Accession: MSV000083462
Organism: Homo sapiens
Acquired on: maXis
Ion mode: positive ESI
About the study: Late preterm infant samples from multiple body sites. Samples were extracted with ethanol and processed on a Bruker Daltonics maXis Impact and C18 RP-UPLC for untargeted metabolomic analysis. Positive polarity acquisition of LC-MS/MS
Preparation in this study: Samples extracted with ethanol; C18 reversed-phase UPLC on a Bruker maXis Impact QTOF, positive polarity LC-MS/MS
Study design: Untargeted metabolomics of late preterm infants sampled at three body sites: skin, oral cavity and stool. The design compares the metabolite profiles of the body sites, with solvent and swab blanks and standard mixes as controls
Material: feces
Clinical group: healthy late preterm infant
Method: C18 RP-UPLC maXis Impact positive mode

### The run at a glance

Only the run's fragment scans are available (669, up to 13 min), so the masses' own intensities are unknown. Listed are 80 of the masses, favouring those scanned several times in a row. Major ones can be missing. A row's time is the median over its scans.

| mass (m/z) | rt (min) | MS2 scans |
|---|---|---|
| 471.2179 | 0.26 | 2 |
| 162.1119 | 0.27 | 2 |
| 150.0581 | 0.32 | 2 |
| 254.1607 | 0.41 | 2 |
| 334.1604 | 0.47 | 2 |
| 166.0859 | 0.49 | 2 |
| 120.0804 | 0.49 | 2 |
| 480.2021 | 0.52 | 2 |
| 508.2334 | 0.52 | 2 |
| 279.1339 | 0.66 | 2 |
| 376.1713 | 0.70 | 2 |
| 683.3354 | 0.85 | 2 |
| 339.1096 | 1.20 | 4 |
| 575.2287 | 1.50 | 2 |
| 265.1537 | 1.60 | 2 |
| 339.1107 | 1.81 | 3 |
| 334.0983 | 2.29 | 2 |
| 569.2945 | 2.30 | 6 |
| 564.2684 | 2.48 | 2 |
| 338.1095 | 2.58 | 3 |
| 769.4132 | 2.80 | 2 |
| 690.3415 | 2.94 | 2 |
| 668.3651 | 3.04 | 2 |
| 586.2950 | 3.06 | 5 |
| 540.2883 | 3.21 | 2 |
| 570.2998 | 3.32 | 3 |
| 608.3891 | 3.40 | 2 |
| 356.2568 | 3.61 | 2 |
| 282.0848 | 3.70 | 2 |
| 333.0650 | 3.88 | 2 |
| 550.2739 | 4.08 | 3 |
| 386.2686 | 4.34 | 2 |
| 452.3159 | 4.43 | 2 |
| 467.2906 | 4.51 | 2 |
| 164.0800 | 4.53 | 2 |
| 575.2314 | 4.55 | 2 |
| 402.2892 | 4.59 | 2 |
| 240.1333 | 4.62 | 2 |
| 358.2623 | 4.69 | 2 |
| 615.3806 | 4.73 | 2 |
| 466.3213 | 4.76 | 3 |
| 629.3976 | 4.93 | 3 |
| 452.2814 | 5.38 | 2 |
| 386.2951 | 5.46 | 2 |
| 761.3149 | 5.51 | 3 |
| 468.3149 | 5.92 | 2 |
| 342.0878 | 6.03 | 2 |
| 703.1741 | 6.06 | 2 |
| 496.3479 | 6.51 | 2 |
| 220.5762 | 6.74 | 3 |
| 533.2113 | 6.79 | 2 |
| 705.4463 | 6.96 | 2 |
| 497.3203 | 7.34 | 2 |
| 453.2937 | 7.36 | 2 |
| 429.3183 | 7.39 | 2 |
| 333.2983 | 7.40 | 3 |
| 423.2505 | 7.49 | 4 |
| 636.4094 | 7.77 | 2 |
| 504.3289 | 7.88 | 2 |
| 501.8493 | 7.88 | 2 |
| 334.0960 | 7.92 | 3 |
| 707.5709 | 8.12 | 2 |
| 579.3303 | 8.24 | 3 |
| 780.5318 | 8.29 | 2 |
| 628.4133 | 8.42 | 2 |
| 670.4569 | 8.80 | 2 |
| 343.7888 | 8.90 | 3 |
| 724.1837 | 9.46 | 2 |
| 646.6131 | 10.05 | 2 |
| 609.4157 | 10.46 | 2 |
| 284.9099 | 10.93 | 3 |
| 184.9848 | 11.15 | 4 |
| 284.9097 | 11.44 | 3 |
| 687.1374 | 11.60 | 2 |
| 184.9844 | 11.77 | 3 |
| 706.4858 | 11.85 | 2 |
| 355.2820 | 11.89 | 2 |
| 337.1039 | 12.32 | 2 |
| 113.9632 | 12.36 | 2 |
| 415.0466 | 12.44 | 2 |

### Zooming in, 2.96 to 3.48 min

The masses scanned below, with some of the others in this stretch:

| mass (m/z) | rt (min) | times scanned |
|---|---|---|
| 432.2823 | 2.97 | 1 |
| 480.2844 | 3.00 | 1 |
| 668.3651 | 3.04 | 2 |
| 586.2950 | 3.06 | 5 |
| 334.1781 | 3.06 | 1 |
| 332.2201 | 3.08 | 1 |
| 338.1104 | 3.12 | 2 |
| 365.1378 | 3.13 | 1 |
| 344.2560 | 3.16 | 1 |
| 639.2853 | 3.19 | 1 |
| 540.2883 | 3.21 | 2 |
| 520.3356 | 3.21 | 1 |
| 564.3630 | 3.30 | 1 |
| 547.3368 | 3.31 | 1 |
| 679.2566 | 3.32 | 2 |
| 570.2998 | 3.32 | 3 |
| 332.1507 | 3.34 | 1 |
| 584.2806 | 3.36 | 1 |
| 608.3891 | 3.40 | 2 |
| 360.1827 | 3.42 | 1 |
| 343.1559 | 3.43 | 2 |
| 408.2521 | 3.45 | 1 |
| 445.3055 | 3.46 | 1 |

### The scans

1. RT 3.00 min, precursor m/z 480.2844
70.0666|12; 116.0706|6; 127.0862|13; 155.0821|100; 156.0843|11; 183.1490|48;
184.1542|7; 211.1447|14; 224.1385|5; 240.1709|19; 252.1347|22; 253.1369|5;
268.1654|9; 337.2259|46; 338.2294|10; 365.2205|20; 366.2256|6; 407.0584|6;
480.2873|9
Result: Tentatively CCC(C)C(NC(=O)C1CCCN1C(=O)CNC(=O)C1CCCN1)C(=O)N1CCCC1C(=O)O or a related isomer (C23H37N5O6, [M+H]+). (p = 0.55). Class: Polypeptides.
Assigned peaks:
  m/z 70.0666 C4H8N+
  m/z 116.0706 C5H10NO2+
  m/z 127.0862 C6H11N2O+
  m/z 155.0821 C7H11N2O2+
  m/z 183.1490 C10H19N2O+
  m/z 211.1447 C11H19N2O2+
  m/z 224.1385 C11H18N3O2+
  m/z 240.1709 C12H22N3O2+
  m/z 252.1347 C12H18N3O3+
  m/z 268.1654 C13H22N3O3+

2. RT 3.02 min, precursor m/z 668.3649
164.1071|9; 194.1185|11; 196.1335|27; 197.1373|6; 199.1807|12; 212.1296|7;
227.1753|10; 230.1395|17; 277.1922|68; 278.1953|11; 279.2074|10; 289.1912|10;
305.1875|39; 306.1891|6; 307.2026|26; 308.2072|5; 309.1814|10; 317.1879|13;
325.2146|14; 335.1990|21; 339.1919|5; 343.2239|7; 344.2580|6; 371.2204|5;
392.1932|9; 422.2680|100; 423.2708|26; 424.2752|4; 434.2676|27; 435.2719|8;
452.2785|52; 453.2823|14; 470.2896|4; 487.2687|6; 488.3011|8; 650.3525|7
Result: Candidate ion formulas, none certain: C34H54NO12+, score 0.75. Assuming C34H54NO12+: assigned ions: 650.3525 C34H52NO11+, 392.1932 C17H30NO9+, 371.2204 C23H31O4+, 344.2580 C22H34NO2+, 343.2239 C22H31O3+, 339.1919 C22H27O3+, 335.1990 C23H27O2+, 325.2146 C22H29O2+, 317.1879 C23H25O+, 309.1814 C21H25O2+, 307.2026 C22H27O+, 305.1875 C22H25O+, 289.1912 C22H25+, 279.2074 C21H27+, 277.1922 C21H25+, 230.1395 C11H20NO4+, 212.1296 C11H18NO3+, 196.1335 C11H18NO2+, 194.1185 C11H16NO2+, 164.1071 C10H14NO+.

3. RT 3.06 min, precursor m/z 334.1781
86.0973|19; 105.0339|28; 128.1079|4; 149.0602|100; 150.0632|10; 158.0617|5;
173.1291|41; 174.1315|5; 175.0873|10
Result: Best ion formula, uncertain: C15H25N3NaO4+. This ion alone may not settle the call. (p = 0.68).
Assigned peaks:
  m/z 86.0973 C5H12N+
  m/z 105.0339 C7H5O+
  m/z 128.1079 C7H14NO+
  m/z 149.0602 C9H9O2+
  m/z 175.0873 C10H11N2O+

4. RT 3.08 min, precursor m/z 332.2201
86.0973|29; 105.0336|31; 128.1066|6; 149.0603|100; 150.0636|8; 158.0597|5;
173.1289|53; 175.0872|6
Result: Likely formula C15H29N3O5 ([M+H]+, ion C15H30N3O5+). (p = 0.97). Class: Carboxylic acids and derivatives.
Assigned peaks:
  m/z 86.0973 C5H12N+
  m/z 105.0336 C7H5O+
  m/z 128.1066 C7H14NO+
  m/z 149.0603 C9H9O2+
  m/z 158.0597 C10H8NO+
  m/z 173.1289 C8H17N2O2+
  m/z 175.0872 C10H11N2O+
Chance of each structure for C15H29N3O5 [M+H]+:
  Ser-Leu-Leu, CC(C)CC(NC(=O)C(CC(C)C)NC(=O)C(N)CO)C(=O)O: 0.15
  Ser-Ile-Leu, CCC(C)C(NC(=O)C(N)CO)C(=O)NC(CC(C)C)C(=O)O: 0.05
  Ser-Leu-Ile, CCC(C)C(NC(=O)C(CC(C)C)NC(=O)C(N)CO)C(=O)O: 0.04
  Ser-Ile-Ile, CCC(C)C(NC(=O)C(NC(=O)C(N)CO)C(C)CC)C(=O)O: 0.04
  none of these: 0.72

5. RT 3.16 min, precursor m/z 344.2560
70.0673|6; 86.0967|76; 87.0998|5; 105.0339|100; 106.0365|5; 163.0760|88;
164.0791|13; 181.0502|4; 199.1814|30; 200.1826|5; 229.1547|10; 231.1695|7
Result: Likely formula C17H33N3O4 ([M+H]+, ion C17H34N3O4+). This scan alone may not settle the call. (p = 0.93).
Assigned peaks:
  m/z 86.0967 C5H12N+
  m/z 105.0339 C7H5O+
  m/z 163.0760 C10H11O2+
  m/z 181.0502 C9H9O4+
  m/z 199.1814 C11H23N2O+
  m/z 229.1547 C11H21N2O3+
  m/z 231.1695 C11H23N2O3+
Chance of each structure for C17H33N3O4 [M+H]+:
  Leu-Leu-Val, CC(C)CC(N)C(=O)NC(CC(C)C)C(=O)NC(C(=O)O)C(C)C: 0.05
  Ile-Leu-Val, CCC(C)C(N)C(=O)NC(CC(C)C)C(=O)NC(C(=O)O)C(C)C: 0.03
  Leu-Ile-Val, CCC(C)C(NC(=O)C(N)CC(C)C)C(=O)NC(C(=O)O)C(C)C: 0.03
  none of these: 0.89

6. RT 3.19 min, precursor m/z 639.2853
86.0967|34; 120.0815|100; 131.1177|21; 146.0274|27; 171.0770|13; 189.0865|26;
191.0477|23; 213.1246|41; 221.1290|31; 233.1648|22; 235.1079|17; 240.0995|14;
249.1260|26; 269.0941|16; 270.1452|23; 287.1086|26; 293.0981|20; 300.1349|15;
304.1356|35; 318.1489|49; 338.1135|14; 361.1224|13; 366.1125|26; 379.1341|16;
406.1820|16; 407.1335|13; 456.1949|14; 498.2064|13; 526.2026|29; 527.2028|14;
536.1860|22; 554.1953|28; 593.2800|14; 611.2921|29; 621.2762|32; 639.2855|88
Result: Neutral losses: H2O to 621.2762, CO to 611.2921, CH2O2 to 593.2800. Low-mass fragments fit 86.0967 C5H12N+. Often a marker: 86.0967 (leucine or isoleucine immonium); isomers are possible. Candidate ion formulas, none certain: C41H39N2O5+, score 0.28; C33H43N4O7S+, score 0.13.

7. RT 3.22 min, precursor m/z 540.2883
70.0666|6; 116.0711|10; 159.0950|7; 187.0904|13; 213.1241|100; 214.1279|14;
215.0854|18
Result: Likely formula C25H41N5O6S ([M+H]+, ion C25H42N5O6S+). (p = 0.80). Class: Polypeptides.
Assigned peaks:
  m/z 70.0666 C4H8N+
  m/z 116.0711 C5H10NO2+
  m/z 159.0950 C7H15N2S+
  m/z 187.0904 C8H15N2OS+
  m/z 213.1241 C10H17N2O3+

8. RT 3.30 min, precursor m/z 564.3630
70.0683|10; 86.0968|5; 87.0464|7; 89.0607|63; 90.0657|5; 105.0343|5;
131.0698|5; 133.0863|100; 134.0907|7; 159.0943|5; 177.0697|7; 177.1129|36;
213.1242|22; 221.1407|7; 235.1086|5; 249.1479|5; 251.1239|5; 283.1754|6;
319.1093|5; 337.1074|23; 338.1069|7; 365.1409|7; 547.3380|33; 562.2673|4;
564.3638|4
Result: [M+NH4]+ of C24H50O13. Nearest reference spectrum dodecaethylene glycol, OCCOCCOCCOCCOCCOCCOCCOCCOCCOCCOCCOCCO; the fit is partial, so an isomer is as likely. Belongs to Organic oxygen compounds / Organooxygen compounds.
Assigned peaks:
  m/z 89.0607 C4H9O2+
  m/z 131.0698 C6H11O3+
  m/z 133.0863 C6H13O3+
  m/z 177.1129 C8H17O4+
  m/z 564.3638 C24H54NO13+ precursor

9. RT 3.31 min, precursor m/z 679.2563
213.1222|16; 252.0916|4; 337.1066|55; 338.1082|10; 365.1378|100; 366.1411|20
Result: Best ion formula, uncertain: C38H40NaO10+. This ion alone may not settle the call. (p = 0.73).
Assigned peaks:
  m/z 213.1222 C13H18NaO+

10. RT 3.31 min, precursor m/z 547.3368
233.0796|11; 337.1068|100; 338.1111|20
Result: Appears at about the same time as scan 8, and together they fit one molecule, C24H50O13, as [M+NH4]+ there and [M+H]+ here. So this ion is probably C24H51O13+.

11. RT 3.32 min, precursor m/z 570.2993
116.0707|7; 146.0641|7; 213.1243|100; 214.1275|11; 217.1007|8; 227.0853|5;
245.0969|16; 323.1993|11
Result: Likely formula C26H43N5O7S ([M+H]+, ion C26H44N5O7S+). (p = 0.81). Class: Polypeptides.
Assigned peaks:
  m/z 116.0707 C5H10NO2+
  m/z 146.0641 C6H12NOS+
  m/z 213.1243 C10H17N2O3+

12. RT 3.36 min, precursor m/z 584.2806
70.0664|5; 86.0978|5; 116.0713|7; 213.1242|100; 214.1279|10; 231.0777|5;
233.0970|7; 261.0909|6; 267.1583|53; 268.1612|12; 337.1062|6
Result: Low-mass fragments fit 116.0713 C5H10NO2+, 70.0664 C4H8N+.

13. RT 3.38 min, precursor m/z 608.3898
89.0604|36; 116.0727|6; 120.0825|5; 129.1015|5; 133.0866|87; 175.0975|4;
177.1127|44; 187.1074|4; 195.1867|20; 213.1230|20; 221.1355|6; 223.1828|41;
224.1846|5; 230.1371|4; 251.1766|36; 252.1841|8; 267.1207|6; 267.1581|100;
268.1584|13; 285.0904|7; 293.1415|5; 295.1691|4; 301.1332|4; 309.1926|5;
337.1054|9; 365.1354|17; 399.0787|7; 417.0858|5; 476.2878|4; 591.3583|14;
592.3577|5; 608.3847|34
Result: [M+NH4]+ of C26H54O14; best candidate, uncertain: HO-PEG13-OH, OCCOCCOCCOCCOCCOCCOCCOCCOCCOCCOCCOCCOCCO. (p = 0.58). Class: Organooxygen compounds.
Assigned peaks:
  m/z 89.0604 C4H9O2+
  m/z 133.0866 C6H13O3+
  m/z 175.0975 C8H15O4+
  m/z 177.1127 C8H17O4+
  m/z 221.1355 C10H21O5+
  m/z 230.1371 C11H20NO4+
  m/z 251.1766 C19H23+
  m/z 267.1207 C14H19O5+
  m/z 267.1581 C15H23O4+
  m/z 295.1691 C20H23O2+
  m/z 476.2878 C23H42NO9+
  m/z 591.3583 C26H55O14+
  m/z 592.3577 C25H54NO14+
  m/z 608.3847 C26H58NO14+ precursor
Chance of each structure for C26H54O14 [M+NH4]+:
  HO-PEG13-OH, OCCOCCOCCOCCOCCOCCOCCOCCOCCOCCOCCOCCOCCO: 0.58
  none of these: 0.42

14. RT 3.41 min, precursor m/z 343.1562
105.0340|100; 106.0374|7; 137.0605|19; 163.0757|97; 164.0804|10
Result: [M+H]+ of C20H22O5; best candidate, uncertain: Di(propylene glycol) dibenzoate, CC(COCC(C)OC(=O)c1ccccc1)OC(=O)c1ccccc1. (p = 0.60). Class: Benzene and substituted derivatives.
Assigned peaks:
  m/z 105.0340 C7H5O+
  m/z 137.0605 C8H9O2+
  m/z 163.0757 C10H11O2+
Chance of each structure for C20H22O5 [M+H]+:
  Di(propylene glycol) dibenzoate, CC(COCC(C)OC(=O)c1ccccc1)OC(=O)c1ccccc1: 0.60
  2-(2-benzoyloxypropoxy)propyl benzoate, CC(COC(=O)c1ccccc1)OCC(C)OC(=O)c1ccccc1: 0.11
  3-(3-benzoyloxypropoxy)propyl benzoate, O=C(OCCCOCCCOC(=O)c1ccccc1)c1ccccc1: 0.10
  2-(1-benzoyloxypropan-2-yloxy)propyl benzoate, CC(COC(=O)c1ccccc1)OC(C)COC(=O)c1ccccc1: 0.09
  none of these: 0.10

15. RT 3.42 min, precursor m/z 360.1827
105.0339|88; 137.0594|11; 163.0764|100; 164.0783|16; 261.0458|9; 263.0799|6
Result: [M+NH4]+ of C20H22O5; best candidate, uncertain: Di(propylene glycol) dibenzoate, CC(COCC(C)OC(=O)c1ccccc1)OC(=O)c1ccccc1. (p = 0.62). Class: Benzene and substituted derivatives.
Assigned peaks:
  m/z 105.0339 C7H5O+
  m/z 137.0594 C8H9O2+
  m/z 163.0764 C10H11O2+
Chance of each structure for C20H22O5 [M+NH4]+:
  Di(propylene glycol) dibenzoate, CC(COCC(C)OC(=O)c1ccccc1)OC(=O)c1ccccc1: 0.62
  2-(2-benzoyloxypropoxy)propyl benzoate, CC(COC(=O)c1ccccc1)OCC(C)OC(=O)c1ccccc1: 0.14
  2-(1-benzoyloxypropan-2-yloxy)propyl benzoate, CC(COC(=O)c1ccccc1)OC(C)COC(=O)c1ccccc1: 0.06
  3-(3-benzoyloxypropoxy)propyl benzoate, O=C(OCCCOCCCOC(=O)c1ccccc1)c1ccccc1: 0.04
  none of these: 0.14

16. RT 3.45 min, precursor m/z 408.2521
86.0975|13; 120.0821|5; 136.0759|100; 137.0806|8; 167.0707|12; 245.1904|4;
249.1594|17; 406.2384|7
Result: Tentatively Tyr-Leu-Ile, CCC(C)C(NC(=O)C(CC(C)C)NC(=O)C(N)Cc1ccc(O)cc1)C(=O)O or a related isomer (C21H33N3O5, [M+H]+). (p = 0.52).
Assigned peaks:
  m/z 86.0975 C5H12N+
  m/z 120.0821 C8H10N+
  m/z 136.0759 C8H10NO+
  m/z 167.0707 C9H11O3+
  m/z 245.1904 C17H25O+
  m/z 249.1594 C14H21N2O2+
Chance of each structure for C21H33N3O5 [M+H]+:
  Tyr-Leu-Leu, CC(C)CC(NC(=O)C(CC(C)C)NC(=O)C(N)Cc1ccc(O)cc1)C(=O)O: 0.04
  Tyr-Leu-Ile, CCC(C)C(NC(=O)C(CC(C)C)NC(=O)C(N)Cc1ccc(O)cc1)C(=O)O: 0.04
  Neurotensin 11-13, CCC(C)C(NC(=O)C(N)Cc1ccc(O)cc1)C(=O)NC(CC(C)C)C(=O)O: 0.03
  Leu-Tyr-Ile, CCC(C)C(NC(=O)C(Cc1ccc(O)cc1)NC(=O)C(N)CC(C)C)C(=O)O: 0.03
  none of these: 0.86

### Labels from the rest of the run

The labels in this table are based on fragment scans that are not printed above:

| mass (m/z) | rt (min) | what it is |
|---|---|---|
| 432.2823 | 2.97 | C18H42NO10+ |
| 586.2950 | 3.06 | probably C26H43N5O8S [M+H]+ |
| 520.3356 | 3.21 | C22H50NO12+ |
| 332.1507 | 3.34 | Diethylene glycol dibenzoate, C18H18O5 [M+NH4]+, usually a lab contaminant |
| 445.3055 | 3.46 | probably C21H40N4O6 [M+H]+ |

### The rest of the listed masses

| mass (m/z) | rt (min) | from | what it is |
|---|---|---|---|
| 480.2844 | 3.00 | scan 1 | tentatively CCC(C)C(NC(=O)C1CCCN1C(=O)CNC(=O)C1CCCN1)C(=O)N1CCCC1C(=O)O or an isomer, C23H37N5O6 [M+H]+ |
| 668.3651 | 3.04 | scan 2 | no label |
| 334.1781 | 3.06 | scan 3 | tentatively C15H25N3NaO4+ |
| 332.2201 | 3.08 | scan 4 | probably C15H29N3O5 [M+H]+ |
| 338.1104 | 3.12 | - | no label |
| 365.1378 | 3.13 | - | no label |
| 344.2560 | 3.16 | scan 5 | probably C17H33N3O4 [M+H]+ |
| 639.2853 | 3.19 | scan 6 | no label |
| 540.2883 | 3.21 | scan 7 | probably C25H41N5O6S [M+H]+ |
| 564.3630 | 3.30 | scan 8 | tentatively dodecaethylene glycol or an isomer, C24H50O13 [M+NH4]+, usually a lab contaminant |
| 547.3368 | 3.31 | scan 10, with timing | probably [M+H]+ of the molecule that gives 564.3630 (tentatively dodecaethylene glycol or an isomer), usually a lab contaminant |
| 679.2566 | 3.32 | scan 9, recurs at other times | tentatively C38H40NaO10+ (perhaps background, or a peak's tail) |
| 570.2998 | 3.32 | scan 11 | probably C26H43N5O7S [M+H]+ |
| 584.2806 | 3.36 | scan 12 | no label |
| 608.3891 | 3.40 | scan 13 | tentatively HO-PEG13-OH, C26H54O14 [M+NH4]+, usually a lab contaminant |
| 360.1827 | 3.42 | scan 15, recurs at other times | tentatively Di(propylene glycol) dibenzoate, C20H22O5 [M+NH4]+, usually a lab contaminant (perhaps background, or a peak's tail) |
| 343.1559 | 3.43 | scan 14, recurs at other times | tentatively Di(propylene glycol) dibenzoate, C20H22O5 [M+H]+, usually a lab contaminant (perhaps background, or a peak's tail) |
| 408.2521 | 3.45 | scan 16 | tentatively Tyr-Leu-Ile or an isomer, C21H33N3O5 [M+H]+ |

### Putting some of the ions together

- At 3.30 min, 2 masses probably come from one molecule, tentatively dodecaethylene glycol or an isomer (C24H50O13), usually a lab contaminant: 564.3630 [M+NH4]+ and 547.3368 [M+H]+.